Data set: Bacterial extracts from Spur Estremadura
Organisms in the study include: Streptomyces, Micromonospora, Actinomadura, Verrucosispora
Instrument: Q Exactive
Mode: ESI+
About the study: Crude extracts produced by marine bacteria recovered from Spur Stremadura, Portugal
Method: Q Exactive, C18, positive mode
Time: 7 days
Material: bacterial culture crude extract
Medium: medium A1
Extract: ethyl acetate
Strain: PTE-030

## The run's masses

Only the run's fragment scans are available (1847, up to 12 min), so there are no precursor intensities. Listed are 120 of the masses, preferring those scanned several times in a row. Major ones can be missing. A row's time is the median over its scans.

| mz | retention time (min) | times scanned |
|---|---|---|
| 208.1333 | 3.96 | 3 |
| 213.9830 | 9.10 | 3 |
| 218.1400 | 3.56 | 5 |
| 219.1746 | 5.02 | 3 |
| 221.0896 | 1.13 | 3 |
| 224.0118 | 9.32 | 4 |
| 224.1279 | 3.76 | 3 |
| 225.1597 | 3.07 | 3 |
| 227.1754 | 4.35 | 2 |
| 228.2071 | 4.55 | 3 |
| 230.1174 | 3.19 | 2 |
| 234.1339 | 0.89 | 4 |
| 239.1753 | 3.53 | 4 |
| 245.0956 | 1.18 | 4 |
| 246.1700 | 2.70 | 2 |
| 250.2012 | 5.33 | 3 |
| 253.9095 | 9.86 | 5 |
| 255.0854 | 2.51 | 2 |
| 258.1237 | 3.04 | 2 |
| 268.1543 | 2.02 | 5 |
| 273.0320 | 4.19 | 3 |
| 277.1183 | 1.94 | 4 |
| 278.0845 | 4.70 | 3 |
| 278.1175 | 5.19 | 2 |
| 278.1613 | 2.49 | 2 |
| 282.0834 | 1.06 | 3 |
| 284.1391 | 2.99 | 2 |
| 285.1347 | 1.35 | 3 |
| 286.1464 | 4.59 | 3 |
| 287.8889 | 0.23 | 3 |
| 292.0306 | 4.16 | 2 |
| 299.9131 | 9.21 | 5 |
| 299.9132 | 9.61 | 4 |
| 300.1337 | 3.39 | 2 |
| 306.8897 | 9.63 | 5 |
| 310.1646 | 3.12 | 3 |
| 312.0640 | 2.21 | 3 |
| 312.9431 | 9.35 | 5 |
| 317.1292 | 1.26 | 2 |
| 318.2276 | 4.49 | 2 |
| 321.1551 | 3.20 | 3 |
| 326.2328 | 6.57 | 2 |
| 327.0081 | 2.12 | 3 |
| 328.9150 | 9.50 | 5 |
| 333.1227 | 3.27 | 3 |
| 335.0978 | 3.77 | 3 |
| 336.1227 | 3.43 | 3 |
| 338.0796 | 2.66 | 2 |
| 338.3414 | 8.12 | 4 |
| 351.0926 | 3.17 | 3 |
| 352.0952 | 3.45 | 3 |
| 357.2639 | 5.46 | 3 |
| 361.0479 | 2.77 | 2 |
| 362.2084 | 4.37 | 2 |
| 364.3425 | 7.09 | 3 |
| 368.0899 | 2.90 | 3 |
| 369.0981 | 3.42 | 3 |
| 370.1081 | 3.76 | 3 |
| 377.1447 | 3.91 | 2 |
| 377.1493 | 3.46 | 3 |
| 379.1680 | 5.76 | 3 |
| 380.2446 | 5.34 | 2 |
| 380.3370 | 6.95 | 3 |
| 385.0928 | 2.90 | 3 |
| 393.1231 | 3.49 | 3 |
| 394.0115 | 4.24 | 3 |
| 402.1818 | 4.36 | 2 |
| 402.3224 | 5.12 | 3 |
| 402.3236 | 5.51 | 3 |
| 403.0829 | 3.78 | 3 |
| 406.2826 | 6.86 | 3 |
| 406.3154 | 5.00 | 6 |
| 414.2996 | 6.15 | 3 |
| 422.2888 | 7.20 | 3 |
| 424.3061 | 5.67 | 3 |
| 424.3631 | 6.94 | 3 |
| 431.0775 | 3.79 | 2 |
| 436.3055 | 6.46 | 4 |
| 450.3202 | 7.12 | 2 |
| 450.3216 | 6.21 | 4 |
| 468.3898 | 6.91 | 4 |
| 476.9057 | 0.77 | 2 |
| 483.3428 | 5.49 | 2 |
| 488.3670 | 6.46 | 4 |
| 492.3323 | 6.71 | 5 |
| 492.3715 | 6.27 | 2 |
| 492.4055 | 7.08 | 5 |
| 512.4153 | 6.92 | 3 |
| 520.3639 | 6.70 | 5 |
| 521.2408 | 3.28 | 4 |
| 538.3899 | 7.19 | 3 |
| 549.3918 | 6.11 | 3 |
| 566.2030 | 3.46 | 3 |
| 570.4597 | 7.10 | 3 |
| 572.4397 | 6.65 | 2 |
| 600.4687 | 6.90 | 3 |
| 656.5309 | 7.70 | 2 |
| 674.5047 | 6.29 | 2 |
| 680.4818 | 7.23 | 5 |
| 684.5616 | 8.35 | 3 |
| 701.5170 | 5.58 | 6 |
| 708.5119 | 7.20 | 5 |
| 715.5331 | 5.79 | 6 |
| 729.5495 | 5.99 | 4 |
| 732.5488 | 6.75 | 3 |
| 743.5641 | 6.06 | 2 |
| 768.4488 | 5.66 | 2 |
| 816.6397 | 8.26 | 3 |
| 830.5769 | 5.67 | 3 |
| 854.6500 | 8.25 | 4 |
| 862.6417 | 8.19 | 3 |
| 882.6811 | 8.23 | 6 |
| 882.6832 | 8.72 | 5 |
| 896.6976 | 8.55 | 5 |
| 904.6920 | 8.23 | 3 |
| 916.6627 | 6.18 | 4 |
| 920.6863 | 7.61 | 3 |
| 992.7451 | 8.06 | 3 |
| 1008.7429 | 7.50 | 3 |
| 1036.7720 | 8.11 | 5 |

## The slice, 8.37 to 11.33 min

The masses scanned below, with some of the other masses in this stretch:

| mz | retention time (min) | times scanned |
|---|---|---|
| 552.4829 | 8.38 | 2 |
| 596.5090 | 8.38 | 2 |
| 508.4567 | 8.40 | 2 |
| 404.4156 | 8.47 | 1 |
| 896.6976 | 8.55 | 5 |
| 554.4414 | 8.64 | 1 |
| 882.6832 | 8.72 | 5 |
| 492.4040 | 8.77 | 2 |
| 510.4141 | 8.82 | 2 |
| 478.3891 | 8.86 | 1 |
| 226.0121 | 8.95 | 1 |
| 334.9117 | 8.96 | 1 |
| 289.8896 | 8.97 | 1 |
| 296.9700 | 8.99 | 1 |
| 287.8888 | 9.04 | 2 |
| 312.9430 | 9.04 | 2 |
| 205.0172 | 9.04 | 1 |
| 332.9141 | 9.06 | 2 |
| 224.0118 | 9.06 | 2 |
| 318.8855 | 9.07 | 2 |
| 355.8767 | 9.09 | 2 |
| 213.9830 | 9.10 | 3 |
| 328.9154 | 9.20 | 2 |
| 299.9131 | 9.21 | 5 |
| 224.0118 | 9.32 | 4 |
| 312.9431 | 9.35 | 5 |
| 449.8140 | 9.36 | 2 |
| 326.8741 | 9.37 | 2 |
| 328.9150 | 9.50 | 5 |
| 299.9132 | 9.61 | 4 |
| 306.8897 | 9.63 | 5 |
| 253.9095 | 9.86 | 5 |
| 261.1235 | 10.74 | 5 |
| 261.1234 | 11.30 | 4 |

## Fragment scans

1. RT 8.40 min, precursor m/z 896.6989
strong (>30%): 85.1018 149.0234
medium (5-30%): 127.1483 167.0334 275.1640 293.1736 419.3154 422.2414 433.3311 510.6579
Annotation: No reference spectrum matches. Formula: undetermined. By mass alone: 127.1483 C9H19+, 85.1018 C6H13+.

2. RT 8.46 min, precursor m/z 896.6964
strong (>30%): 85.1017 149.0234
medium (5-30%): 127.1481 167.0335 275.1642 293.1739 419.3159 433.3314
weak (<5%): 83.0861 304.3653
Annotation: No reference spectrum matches. Formula: undetermined. By mass alone: 127.1481 C9H19+, 85.1017 C6H13+.

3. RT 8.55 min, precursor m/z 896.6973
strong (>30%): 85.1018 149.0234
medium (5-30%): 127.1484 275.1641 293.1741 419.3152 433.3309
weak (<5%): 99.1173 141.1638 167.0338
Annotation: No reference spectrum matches. Formula: undetermined. By mass alone: 127.1484 C9H19+, 85.1018 C6H13+.

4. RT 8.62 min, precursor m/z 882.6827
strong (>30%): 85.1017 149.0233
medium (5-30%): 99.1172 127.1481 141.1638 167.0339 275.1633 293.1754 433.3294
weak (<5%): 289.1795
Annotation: Best ion formula, uncertain: C54H92NO8+. This ion alone may not settle the call.
Assigned peaks:
  85.1017 C6H13+
  99.1172 C7H15+
  127.1481 C9H19+
  141.1638 C10H21+
  149.0233 C8H5O3+
  167.0339 C8H7O4+
  275.1633 C17H23O3+
  289.1795 C18H25O3+
  293.1754 C17H25O4+
  433.3294 C27H45O4+

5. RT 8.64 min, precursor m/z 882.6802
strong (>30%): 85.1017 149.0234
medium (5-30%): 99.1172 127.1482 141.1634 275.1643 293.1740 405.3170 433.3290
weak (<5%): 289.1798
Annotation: Best ion formula, uncertain: C54H92NO8+. This ion alone may not settle the call.
Assigned peaks:
  85.1017 C6H13+
  99.1172 C7H15+
  127.1482 C9H19+
  141.1634 C10H21+
  149.0234 C8H5O3+
  275.1643 C17H23O3+
  289.1798 C18H25O3+
  293.1740 C17H25O4+
  405.3170 C29H41O+
  433.3290 C27H45O4+

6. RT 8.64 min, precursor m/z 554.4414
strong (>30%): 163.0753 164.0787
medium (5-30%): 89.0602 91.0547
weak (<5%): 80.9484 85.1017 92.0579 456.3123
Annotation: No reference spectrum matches. Formula: undetermined. By mass alone: 91.0547 C7H7+, 89.0602 C4H9O2+. Commonly read as 91.0547 (benzyl or tropylium), though other structures fit.

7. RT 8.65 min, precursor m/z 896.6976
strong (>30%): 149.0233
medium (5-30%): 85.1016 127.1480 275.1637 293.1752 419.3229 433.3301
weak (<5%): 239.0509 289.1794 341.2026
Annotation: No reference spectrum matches. Formula: undetermined. By mass alone: 127.1480 C9H19+, 85.1016 C6H13+.

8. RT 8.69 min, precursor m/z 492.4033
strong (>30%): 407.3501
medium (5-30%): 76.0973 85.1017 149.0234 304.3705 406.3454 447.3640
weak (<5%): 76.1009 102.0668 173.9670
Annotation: Best ion formula, uncertain: C30H54NO4+. A better scan would help confirm this.
Assigned peaks:
  85.1017 C6H13+
  149.0234 C8H5O3+
  406.3454 C29H44N+
  407.3501 C26H47O3+ (loss of C4H7NO)

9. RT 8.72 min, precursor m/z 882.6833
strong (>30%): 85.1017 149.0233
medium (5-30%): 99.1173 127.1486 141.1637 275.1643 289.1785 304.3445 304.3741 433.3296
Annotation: Likely formula C27H44O4 ([2M+NH4]+, ion C54H92NO8+). This ion alone may not settle the call.
Assigned peaks:
  85.1017 C6H13+
  99.1173 C7H15+
  127.1486 C9H19+
  141.1637 C10H21+
  149.0233 C8H5O3+
  275.1643 C17H23O3+
  289.1785 C18H25O3+
  433.3296 C27H45O4+

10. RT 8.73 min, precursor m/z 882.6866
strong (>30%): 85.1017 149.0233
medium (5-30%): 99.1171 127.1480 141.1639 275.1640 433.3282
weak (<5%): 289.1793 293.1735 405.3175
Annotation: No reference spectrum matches. Formula: undetermined. By mass alone: 141.1639 C10H21+, 127.1480 C9H19+, 99.1171 C7H15+, 85.1017 C6H13+.

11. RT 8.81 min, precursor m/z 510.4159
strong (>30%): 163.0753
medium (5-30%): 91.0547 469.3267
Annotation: Best ion formula, uncertain: C30H56NO5+. This ion alone may not settle the call.
Assigned peaks:
  91.0547 C7H7+
  163.0753 C10H11O2+

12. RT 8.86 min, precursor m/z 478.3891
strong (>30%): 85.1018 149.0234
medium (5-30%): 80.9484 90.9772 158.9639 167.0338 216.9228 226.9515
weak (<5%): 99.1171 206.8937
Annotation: Likely formula C29H48O4 ([M+NH4]+, ion C29H52NO4+).
Assigned peaks:
  85.1018 C6H13+
  149.0234 C8H5O3+
  167.0338 C8H7O4+

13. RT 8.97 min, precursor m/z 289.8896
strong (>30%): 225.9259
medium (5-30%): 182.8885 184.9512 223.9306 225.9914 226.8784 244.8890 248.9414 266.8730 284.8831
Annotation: Reads as inorganic or metal-containing ion.

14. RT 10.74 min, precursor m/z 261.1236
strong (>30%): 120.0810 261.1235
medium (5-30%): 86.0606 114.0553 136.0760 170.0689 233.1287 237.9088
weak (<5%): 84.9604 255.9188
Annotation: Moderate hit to cyclo(Phe-4-Hyp), O=C1NC(Cc2ccccc2)C(=O)N2CC(O)CC12; C14H16N2O3 as [M+H]+. The formula is firmer than the structure. The isomer cyclo(-L-Phe-D-6-Hyp) (O=C1C(Cc2ccccc2)NC(=O)C2(O)CCCN12) fits about as well. Class: Organic acids and derivatives / Carboxylic acids and derivatives.
Assigned peaks:
  114.0553 C5H8NO2+
  120.0810 C8H10N+
  233.1287 C13H17N2O2+ (loss of CO)
  261.1235 precursor

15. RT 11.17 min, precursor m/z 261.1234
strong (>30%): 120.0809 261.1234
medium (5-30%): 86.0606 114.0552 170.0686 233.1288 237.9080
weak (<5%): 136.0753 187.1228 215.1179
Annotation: [M+H]+ of C14H16N2O3; probably cyclo(-L-Phe-D-6-Hyp), O=C1C(Cc2ccccc2)N=C(O)C2(O)CCCN12 or a near isomer. Likely class: Carboxylic acids and derivatives.
Assigned peaks:
  86.0606 C4H8NO+
  114.0552 C5H8NO2+
  120.0809 C8H10N+
  136.0753 C8H10NO+
  187.1228 C12H15N2+ (loss of C2H2O3)
  233.1288 C13H17N2O2+ (loss of CO)
  261.1234 precursor

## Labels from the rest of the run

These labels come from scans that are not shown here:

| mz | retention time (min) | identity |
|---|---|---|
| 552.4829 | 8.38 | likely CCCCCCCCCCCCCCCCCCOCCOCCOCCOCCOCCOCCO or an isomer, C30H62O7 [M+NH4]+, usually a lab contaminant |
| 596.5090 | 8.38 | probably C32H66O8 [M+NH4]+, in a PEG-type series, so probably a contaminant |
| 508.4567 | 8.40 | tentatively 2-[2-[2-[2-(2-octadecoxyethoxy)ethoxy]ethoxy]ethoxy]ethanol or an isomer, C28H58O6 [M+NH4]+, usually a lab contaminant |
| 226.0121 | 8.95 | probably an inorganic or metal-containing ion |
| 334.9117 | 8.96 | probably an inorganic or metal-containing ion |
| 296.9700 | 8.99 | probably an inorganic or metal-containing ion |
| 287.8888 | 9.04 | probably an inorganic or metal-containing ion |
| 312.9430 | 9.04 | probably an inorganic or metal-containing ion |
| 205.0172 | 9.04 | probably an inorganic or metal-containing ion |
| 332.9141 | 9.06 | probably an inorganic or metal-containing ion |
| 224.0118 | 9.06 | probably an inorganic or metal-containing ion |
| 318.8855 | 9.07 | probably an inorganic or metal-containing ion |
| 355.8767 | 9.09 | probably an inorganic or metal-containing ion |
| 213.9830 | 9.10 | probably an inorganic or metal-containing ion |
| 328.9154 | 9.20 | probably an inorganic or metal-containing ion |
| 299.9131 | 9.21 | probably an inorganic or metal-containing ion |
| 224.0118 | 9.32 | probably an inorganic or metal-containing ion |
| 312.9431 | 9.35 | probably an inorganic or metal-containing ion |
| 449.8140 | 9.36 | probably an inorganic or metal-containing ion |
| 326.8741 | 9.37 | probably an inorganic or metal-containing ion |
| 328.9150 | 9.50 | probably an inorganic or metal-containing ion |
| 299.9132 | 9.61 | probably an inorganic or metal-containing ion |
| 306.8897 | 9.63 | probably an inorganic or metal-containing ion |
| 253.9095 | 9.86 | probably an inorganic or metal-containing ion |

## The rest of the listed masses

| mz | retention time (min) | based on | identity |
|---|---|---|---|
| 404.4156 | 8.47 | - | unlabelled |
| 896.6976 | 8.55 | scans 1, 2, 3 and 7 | unlabelled |
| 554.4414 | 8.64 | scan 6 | unlabelled |
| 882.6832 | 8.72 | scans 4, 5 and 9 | probably C27H44O4 [2M+NH4]+ |
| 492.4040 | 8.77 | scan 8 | tentatively C30H54NO4+ |
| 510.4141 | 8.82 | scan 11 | tentatively C30H56NO5+ |
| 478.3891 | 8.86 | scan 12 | probably C29H48O4 [M+NH4]+ |
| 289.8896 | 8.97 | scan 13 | probably an inorganic or metal-containing ion |
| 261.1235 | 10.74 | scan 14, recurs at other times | tentatively cyclo(Phe-4-Hyp) or an isomer, C14H16N2O3 [M+H]+ (perhaps background, or a peak's tail) |
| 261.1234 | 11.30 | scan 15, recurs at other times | likely cyclo(-L-Phe-D-6-Hyp) or an isomer, C14H16N2O3 [M+H]+ (perhaps background, or a peak's tail) |